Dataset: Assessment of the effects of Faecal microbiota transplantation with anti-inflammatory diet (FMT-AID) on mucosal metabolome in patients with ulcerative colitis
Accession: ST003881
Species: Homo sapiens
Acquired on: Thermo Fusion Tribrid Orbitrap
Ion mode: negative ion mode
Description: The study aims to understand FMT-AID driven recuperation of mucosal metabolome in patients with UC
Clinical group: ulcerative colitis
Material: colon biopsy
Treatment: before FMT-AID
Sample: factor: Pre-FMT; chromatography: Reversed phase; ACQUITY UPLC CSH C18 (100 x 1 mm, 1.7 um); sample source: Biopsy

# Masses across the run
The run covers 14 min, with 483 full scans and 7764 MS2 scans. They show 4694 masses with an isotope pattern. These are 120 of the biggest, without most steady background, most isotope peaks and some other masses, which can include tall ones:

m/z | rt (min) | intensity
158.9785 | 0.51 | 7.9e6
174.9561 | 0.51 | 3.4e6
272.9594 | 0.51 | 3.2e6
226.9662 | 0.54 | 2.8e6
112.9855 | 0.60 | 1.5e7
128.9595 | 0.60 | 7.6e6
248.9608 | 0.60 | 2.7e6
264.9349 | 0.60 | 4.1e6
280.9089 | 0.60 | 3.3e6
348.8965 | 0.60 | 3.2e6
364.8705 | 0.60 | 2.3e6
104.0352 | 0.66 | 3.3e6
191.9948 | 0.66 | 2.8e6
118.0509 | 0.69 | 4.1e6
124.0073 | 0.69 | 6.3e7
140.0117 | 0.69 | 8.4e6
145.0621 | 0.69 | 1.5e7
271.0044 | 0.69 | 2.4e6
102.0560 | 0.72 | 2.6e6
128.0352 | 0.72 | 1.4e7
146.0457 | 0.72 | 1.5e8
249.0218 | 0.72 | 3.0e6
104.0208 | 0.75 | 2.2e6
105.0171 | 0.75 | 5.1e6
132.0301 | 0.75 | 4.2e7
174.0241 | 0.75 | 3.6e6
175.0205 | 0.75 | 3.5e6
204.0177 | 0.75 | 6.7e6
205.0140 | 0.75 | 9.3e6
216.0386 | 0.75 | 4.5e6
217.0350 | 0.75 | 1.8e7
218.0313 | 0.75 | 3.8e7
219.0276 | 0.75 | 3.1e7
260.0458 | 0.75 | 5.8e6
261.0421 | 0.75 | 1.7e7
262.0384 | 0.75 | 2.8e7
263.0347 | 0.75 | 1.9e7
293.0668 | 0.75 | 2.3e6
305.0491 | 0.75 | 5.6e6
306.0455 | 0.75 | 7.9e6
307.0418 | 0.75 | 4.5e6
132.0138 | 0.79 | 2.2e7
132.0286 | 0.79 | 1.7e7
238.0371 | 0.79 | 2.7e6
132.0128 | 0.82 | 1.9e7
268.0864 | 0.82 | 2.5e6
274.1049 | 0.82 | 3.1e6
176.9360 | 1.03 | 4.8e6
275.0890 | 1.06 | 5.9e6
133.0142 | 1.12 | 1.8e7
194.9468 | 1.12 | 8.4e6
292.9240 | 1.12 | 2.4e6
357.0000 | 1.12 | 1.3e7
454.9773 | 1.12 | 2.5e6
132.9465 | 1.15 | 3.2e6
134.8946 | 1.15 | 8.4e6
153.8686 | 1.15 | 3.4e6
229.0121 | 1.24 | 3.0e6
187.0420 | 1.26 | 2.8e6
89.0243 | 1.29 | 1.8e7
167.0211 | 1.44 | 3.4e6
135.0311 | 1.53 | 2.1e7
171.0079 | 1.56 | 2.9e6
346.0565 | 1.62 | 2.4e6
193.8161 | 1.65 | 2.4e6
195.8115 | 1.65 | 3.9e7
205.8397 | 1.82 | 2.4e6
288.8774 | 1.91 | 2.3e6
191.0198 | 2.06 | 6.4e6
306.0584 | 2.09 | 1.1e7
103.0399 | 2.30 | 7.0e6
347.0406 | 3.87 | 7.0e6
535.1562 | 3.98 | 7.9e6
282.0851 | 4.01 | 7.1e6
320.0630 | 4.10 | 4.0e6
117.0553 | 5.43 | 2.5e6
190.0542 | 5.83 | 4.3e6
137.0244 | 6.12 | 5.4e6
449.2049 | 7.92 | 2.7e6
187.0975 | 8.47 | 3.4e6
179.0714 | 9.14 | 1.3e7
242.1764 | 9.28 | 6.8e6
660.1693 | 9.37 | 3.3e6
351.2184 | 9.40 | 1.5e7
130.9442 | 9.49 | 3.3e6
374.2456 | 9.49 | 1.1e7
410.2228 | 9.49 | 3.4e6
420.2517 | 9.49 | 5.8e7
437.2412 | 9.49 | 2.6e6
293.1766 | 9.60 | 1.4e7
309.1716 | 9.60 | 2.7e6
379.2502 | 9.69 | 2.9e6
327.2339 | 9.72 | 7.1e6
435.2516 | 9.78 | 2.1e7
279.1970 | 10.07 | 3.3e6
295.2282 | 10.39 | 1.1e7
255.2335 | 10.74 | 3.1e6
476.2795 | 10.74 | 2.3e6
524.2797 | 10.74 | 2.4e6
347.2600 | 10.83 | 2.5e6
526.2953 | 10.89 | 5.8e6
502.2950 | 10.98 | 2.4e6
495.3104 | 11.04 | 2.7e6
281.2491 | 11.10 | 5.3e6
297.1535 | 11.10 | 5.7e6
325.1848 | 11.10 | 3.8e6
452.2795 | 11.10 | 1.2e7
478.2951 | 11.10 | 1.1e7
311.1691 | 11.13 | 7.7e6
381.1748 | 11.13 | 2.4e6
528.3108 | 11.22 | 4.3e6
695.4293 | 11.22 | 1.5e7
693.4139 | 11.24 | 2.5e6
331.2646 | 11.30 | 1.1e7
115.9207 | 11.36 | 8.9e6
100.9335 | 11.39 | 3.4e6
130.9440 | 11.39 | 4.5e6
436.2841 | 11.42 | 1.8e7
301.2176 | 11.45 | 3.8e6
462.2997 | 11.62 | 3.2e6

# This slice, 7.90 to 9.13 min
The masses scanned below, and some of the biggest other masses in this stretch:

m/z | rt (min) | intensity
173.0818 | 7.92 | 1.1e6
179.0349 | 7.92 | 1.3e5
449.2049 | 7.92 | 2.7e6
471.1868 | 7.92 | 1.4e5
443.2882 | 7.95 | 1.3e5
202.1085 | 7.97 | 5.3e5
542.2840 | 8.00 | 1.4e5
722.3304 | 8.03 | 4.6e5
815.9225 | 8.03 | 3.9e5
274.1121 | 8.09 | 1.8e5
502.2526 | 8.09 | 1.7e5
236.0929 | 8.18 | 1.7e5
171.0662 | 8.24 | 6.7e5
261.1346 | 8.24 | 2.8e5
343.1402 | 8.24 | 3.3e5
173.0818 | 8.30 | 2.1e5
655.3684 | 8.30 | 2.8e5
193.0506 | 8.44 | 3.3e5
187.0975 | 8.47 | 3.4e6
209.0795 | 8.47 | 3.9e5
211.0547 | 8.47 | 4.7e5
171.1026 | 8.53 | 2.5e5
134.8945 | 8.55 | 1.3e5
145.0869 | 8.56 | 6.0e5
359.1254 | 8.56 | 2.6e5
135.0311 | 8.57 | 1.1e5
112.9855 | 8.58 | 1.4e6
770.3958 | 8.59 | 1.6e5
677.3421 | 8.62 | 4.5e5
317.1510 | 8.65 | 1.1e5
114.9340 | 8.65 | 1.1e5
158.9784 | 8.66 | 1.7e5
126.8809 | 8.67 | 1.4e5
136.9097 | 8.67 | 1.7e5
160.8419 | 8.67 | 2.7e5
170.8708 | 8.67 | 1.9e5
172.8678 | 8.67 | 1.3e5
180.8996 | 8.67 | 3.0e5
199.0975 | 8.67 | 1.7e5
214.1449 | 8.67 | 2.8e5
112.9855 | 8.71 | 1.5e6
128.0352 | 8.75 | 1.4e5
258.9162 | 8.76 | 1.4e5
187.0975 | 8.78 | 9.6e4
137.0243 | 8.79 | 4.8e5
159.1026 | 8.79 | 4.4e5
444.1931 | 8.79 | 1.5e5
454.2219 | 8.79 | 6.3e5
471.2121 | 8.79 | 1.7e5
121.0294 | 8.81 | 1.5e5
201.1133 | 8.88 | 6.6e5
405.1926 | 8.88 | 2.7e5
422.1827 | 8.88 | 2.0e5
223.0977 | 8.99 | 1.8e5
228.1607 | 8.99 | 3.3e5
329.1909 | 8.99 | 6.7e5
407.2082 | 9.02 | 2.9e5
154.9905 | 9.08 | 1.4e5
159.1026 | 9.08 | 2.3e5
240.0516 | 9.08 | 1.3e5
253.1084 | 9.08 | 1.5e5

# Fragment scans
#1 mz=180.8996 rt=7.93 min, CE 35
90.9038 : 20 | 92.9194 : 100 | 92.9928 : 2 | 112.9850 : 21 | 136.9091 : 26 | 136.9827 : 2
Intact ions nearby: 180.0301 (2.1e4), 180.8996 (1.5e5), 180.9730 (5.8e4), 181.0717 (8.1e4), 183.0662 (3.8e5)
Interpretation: Likely inorganic or metal-containing ion. (p = 0.80) The spectrum may be mixed.

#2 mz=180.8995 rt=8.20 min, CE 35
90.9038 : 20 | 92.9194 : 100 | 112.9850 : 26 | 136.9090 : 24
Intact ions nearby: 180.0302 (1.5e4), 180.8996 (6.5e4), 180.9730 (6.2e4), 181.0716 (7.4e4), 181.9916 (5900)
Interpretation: Likely inorganic or metal-containing ion. (p = 0.80) The spectrum may be mixed.

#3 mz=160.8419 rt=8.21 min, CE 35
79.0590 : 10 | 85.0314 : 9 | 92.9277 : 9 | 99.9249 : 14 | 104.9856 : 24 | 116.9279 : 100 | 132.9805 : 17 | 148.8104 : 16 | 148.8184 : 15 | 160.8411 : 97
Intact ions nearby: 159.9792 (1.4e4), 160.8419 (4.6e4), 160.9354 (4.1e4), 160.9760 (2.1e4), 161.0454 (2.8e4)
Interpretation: Likely inorganic or metal-containing ion. (p = 0.80) The spectrum may be mixed.

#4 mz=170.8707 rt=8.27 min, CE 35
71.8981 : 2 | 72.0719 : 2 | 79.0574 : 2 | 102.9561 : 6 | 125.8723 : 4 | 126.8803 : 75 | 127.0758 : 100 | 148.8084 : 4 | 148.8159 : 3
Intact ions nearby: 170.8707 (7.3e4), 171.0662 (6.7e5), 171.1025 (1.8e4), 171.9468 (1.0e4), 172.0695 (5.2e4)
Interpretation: Likely inorganic or metal-containing ion. (p = 0.80) The spectrum may be mixed.

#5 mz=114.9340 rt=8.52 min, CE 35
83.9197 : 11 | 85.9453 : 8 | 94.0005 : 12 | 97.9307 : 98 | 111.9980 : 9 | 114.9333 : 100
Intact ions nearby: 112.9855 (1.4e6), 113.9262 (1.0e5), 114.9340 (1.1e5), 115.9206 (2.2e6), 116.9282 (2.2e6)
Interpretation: Likely inorganic or metal-containing ion. (p = 0.65)

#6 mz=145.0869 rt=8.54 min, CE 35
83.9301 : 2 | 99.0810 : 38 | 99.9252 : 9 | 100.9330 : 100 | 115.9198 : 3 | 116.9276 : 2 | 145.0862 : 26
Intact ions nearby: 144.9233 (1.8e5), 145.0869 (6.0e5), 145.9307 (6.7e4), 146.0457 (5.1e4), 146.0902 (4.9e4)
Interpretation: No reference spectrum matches. No confident formula. Neutral losses: CH2O2 to 99.0810.

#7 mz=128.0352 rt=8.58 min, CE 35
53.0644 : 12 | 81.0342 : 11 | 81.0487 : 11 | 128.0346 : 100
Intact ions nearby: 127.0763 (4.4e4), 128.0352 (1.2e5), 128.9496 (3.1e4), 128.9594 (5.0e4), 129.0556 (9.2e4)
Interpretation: Ion formula C5H6NO3-; adduct and structure open.

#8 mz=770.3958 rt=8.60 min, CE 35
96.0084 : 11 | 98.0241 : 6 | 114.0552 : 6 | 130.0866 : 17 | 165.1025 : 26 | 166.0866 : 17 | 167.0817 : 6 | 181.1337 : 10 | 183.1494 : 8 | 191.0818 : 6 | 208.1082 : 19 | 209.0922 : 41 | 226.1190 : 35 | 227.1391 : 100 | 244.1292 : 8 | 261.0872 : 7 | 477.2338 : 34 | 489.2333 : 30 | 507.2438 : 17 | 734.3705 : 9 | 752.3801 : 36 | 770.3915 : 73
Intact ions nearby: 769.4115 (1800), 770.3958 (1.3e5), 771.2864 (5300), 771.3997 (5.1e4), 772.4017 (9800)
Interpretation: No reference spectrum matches. No confident formula. Neutral losses: H2O to 752.3801.

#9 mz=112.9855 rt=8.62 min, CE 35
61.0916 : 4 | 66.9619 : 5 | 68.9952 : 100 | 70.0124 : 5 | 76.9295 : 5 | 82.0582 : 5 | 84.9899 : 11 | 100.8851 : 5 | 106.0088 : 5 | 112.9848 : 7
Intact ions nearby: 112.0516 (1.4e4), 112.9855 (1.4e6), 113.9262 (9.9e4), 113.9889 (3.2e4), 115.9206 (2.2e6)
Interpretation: C2F3O2-; most likely C2HF3O2 as [M-H]-. No structure assigned. (p = 0.99). Class: Carboxylic acids and derivatives.
Candidates for C2HF3O2 [M-H]-, with the chance of each: Trifluoroacetic acid, O=C(O)C(F)(F)F, p=0.50; 2,2-difluoro-2-hydroxyacetyl fluoride, O=C(F)C(O)(F)F, p=0.19; something else, p=0.31
Fragment ions: m/z 112.9848 precursor; m/z 84.9899 CF3O- (CO lost); m/z 68.9952 CF3- (CO2 lost)

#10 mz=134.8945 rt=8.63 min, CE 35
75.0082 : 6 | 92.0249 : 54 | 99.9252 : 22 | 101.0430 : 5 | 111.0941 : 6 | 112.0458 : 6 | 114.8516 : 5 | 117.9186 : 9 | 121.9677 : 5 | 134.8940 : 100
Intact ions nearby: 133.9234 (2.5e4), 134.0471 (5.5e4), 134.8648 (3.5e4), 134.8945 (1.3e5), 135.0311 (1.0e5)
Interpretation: Likely inorganic or metal-containing ion. This scan alone may not settle the call. (p = 0.78) The spectrum may be mixed.

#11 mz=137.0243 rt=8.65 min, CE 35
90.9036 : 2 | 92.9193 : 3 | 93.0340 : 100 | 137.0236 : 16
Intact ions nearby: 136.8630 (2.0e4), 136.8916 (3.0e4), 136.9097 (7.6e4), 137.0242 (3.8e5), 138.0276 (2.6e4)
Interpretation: C7H5O3-; most likely C7H6O3 as [M-H]-. No structure assigned. (p = 0.91).
Candidates for C7H6O3 [M-H]-, with the chance of each: Salicylic acid, O=C(O)c1ccccc1O, p=0.39; 4-Hydroxybenzoic acid, O=C(O)c1ccc(O)cc1, p=0.13; 5-oxocyclohexa-1,3-diene-1-carboxylic acid, O=C1C=CC=C(C(=O)O)C1, p=0.04; something else, p=0.44
Fragment ions: m/z 137.0236 precursor; m/z 93.0340 C6H5O- (CO2 lost)

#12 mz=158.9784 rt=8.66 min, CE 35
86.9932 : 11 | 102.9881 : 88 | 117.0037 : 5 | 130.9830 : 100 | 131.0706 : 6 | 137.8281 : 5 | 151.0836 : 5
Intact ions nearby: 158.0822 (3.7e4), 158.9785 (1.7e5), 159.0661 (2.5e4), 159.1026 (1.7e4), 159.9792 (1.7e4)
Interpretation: Probably not a sample metabolite as such: magnesium adduct ion, MgC3H3O6-. (p = 0.86)

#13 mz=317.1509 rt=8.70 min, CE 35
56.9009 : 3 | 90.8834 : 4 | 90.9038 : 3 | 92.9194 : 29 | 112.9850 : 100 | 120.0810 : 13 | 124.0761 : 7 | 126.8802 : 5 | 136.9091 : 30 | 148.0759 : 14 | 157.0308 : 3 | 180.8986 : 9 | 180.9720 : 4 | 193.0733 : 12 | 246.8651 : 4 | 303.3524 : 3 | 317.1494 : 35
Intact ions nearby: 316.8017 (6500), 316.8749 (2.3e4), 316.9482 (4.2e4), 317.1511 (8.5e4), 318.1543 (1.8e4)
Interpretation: Best ion formula, uncertain: C17H21N2O4-. This scan alone may not settle the call. Some main peaks are unassigned, so the spectrum may be mixed. The spectrum may be mixed.

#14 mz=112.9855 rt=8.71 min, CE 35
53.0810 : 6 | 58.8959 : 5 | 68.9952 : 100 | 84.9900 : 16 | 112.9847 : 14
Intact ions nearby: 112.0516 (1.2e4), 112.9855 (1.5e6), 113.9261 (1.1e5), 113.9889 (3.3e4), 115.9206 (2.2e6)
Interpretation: C2F3O2-; most likely C2HF3O2 as [M-H]-. No structure assigned. (p = 0.97). Class: Carboxylic acids and derivatives.
Candidates for C2HF3O2 [M-H]-, with the chance of each: Trifluoroacetic acid, O=C(O)C(F)(F)F, p=0.41; 2,2-difluoro-2-hydroxyacetyl fluoride, O=C(F)C(O)(F)F, p=0.20; difluoromethyl carbonofluoridate, O=C(F)OC(F)F, p=0.03; something else, p=0.36
Fragment ions: m/z 112.9847 precursor; m/z 84.9900 CF3O- (CO lost); m/z 68.9952 CF3- (CO2 lost)

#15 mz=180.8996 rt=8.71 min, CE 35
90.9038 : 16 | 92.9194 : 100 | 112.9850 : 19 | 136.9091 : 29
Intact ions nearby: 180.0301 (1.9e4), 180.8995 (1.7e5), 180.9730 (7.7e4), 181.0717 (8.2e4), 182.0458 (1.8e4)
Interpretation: Likely inorganic or metal-containing ion. (p = 0.80) The spectrum may be mixed.

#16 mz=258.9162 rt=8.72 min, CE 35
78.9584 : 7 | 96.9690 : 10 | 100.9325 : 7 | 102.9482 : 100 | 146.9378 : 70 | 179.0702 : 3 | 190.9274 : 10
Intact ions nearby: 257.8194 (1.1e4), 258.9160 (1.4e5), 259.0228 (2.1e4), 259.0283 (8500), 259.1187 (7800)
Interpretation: Likely inorganic or metal-containing ion. (p = 0.80)

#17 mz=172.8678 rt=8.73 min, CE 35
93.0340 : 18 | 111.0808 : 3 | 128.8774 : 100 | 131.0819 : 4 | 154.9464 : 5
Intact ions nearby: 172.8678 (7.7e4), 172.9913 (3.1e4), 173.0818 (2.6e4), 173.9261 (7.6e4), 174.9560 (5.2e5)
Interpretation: Likely inorganic or metal-containing ion. This scan alone may not settle the call. (p = 0.78) The spectrum may be mixed.

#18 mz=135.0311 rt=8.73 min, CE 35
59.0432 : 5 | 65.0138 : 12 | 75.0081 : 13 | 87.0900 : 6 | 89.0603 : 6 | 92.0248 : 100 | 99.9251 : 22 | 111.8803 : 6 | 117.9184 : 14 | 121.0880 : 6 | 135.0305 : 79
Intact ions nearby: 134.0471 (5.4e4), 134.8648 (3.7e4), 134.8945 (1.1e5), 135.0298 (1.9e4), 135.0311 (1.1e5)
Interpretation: Best ion formula, uncertain: C5H3N4O-. The call may need more than this one scan. (p = 0.73) The spectrum may be mixed.
Fragment ions: m/z 135.0305 precursor; m/z 92.0248 C4H2N3- (HNCO lost); m/z 65.0138 C3HN2- (C2H2N2O lost)

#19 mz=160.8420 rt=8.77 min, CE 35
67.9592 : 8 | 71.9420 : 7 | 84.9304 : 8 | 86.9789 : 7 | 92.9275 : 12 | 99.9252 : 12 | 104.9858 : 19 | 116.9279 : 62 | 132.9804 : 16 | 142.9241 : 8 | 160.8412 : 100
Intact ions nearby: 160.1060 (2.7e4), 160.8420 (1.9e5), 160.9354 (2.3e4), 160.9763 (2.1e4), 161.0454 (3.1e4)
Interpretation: Likely inorganic or metal-containing ion. (p = 0.80)

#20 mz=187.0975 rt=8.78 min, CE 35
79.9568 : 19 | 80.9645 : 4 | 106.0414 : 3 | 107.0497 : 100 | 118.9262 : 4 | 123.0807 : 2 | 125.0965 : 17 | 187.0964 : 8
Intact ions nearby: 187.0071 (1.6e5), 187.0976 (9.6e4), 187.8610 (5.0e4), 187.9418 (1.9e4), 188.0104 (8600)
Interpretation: C9H15O4-; most likely C9H16O4 as [M-H]-. No structure assigned. (p = 0.96).
Candidates for C9H16O4 [M-H]-, with the chance of each: 3,4-dimethylheptanedioic acid, CC(CCC(=O)O)C(C)CC(=O)O, p=0.09; Azelaic acid, O=C(O)CCCCCCCC(=O)O, p=0.05; something else, p=0.86
Fragment ions: m/z 187.0964 precursor; m/z 125.0965 C8H13O- (CH2O3 lost); m/z 107.0497 C7H7O-

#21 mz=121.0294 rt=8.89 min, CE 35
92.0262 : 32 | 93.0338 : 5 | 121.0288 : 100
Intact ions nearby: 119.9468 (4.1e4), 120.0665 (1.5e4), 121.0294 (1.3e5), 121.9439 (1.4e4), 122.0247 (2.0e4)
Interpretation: C7H5O2-; most likely C7H6O2 as [M-H]-. No structure assigned. (p = 1.00). Class: Organooxygen compounds.
Candidates for C7H6O2 [M-H]-, with the chance of each: 4-hydroxybenzaldehyde, O=Cc1ccc(O)cc1, p=0.49; 3-Hydroxybenzaldehyde, O=Cc1cccc(O)c1, p=0.15; 5-(hydroxymethylidene)cyclopenta-1,3-diene-1-carbaldehyde, O=CC1=CC=CC1=CO, p=0.03; something else, p=0.33
Fragment ions: m/z 121.0288 precursor; m/z 93.0338 C6H5O- (CO lost); m/z 92.0262 C6H4O-•

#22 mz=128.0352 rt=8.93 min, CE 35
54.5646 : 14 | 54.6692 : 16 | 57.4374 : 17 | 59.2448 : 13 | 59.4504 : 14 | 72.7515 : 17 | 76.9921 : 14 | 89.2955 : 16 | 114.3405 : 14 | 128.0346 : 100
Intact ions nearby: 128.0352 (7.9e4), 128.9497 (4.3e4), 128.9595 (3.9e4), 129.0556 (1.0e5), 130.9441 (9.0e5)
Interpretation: Best ion formula, uncertain: C5H6NO3-. This scan alone may not settle the call. Some main peaks are unassigned, so the spectrum may be mixed.

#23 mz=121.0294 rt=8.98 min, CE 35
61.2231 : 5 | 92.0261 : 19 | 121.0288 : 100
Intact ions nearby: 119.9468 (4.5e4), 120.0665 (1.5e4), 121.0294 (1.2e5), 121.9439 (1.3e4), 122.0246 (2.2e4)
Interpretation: C7H5O2-; most likely C7H6O2 as [M-H]-. No structure assigned. (p = 0.91). Class: Organooxygen compounds. This scan alone may not settle the call.
Candidates for C7H6O2 [M-H]-, with the chance of each: 4-hydroxybenzaldehyde, O=Cc1ccc(O)cc1, p=0.43; 2-Hydroxybenzaldehyde, O=Cc1ccccc1O, p=0.10; O=C1C=CC=CC1=CO, p=0.05; something else, p=0.42
Fragment ions: m/z 121.0288 precursor; m/z 92.0261 C6H4O-•

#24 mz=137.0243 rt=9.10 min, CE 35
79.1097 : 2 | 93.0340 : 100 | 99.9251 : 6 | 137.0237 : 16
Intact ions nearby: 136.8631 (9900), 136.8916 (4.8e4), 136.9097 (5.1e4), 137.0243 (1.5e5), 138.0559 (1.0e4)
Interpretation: C7H5O3-; most likely C7H6O3 as [M-H]-. No structure assigned. (p = 0.92).
Candidates for C7H6O3 [M-H]-, with the chance of each: Salicylic acid, O=C(O)c1ccccc1O, p=0.34; 4-Hydroxybenzoic acid, O=C(O)c1ccc(O)cc1, p=0.04; 3-hydroxybenzoic acid, O=C(O)c1cccc(O)c1, p=0.04; something else, p=0.58
Fragment ions: m/z 137.0237 precursor; m/z 93.0340 C6H5O- (CO2 lost)

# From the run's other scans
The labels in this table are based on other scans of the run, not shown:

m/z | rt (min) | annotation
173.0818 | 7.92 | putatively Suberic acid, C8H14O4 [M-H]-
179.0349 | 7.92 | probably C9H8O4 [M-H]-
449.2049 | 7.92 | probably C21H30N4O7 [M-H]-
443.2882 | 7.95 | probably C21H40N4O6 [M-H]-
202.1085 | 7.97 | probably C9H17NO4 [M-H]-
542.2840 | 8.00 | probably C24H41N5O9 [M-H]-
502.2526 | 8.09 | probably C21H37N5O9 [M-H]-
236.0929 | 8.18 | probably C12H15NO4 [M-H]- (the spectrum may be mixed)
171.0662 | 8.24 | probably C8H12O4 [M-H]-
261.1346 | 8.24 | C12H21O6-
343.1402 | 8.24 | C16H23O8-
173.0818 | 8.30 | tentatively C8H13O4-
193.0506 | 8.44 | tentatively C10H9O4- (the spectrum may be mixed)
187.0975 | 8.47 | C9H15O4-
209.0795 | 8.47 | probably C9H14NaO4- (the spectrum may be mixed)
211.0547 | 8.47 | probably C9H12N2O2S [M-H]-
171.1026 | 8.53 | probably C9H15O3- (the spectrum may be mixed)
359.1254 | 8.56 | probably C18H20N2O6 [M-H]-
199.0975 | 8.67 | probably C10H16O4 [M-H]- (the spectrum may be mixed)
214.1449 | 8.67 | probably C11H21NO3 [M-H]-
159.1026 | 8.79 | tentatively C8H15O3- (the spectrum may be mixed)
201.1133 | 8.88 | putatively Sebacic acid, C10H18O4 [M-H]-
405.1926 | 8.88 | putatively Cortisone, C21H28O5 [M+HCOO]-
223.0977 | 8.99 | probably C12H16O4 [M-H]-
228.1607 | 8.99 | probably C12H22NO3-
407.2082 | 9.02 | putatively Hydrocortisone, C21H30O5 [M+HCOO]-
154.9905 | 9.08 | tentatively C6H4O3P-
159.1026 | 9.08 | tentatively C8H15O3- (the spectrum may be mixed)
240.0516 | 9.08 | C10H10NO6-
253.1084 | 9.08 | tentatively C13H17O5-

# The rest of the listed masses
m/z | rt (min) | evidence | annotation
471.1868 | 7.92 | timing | probably [M+Na-2H]- of the molecule that gives 449.2049 (C21H30N4O7)
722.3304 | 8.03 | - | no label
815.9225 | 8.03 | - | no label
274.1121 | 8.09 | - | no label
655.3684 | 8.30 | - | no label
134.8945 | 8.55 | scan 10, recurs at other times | probably an inorganic or metal-containing ion (perhaps background, or a peak's tail)
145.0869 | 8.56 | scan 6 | no label
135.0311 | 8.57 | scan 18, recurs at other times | tentatively C5H3N4O- (the spectrum may be mixed) (perhaps background, or a peak's tail)
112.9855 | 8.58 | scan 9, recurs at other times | probably C2HF3O2 [M-H]- (perhaps background, or a peak's tail)
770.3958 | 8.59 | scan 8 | no label
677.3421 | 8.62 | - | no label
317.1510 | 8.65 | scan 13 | tentatively C17H21N2O4- (the spectrum may be mixed)
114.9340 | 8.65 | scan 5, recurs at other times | probably an inorganic or metal-containing ion (perhaps background, or a peak's tail)
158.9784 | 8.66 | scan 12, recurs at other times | probably a magnesium adduct ion (perhaps background, or a peak's tail)
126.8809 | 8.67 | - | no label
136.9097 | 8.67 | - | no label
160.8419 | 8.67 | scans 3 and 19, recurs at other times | probably an inorganic or metal-containing ion (perhaps background, or a peak's tail)
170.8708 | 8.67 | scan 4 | probably an inorganic or metal-containing ion
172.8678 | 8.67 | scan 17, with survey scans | probably an isotope peak of 170.8708
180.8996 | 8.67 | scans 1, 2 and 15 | probably an inorganic or metal-containing ion
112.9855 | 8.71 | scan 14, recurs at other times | probably C2HF3O2 [M-H]- (perhaps background, or a peak's tail)
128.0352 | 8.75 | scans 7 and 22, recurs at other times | probably C5H6NO3- (perhaps background, or a peak's tail)
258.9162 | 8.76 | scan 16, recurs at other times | probably an inorganic or metal-containing ion (perhaps background, or a peak's tail)
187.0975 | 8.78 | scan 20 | probably C9H16O4 [M-H]-
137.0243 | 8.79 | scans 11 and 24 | probably C7H6O3 [M-H]-
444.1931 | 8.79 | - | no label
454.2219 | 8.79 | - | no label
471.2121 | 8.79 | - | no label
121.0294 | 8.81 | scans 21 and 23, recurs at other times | probably C7H6O2 [M-H]- (perhaps background, or a peak's tail)
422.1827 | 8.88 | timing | probably [M+NO3]- of the molecule that gives 405.1926 (putatively Cortisone)
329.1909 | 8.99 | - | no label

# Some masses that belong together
- At 7.92 min, 2 masses probably come from one molecule, C21H30N4O7: 449.2049 [M-H]- and 471.1868 [M+Na-2H]-.
- At 8.88 min, 2 masses probably come from one molecule, putatively Cortisone (C21H28O5): 405.1926 [M+HCOO]- and 422.1827 [M+NO3]-.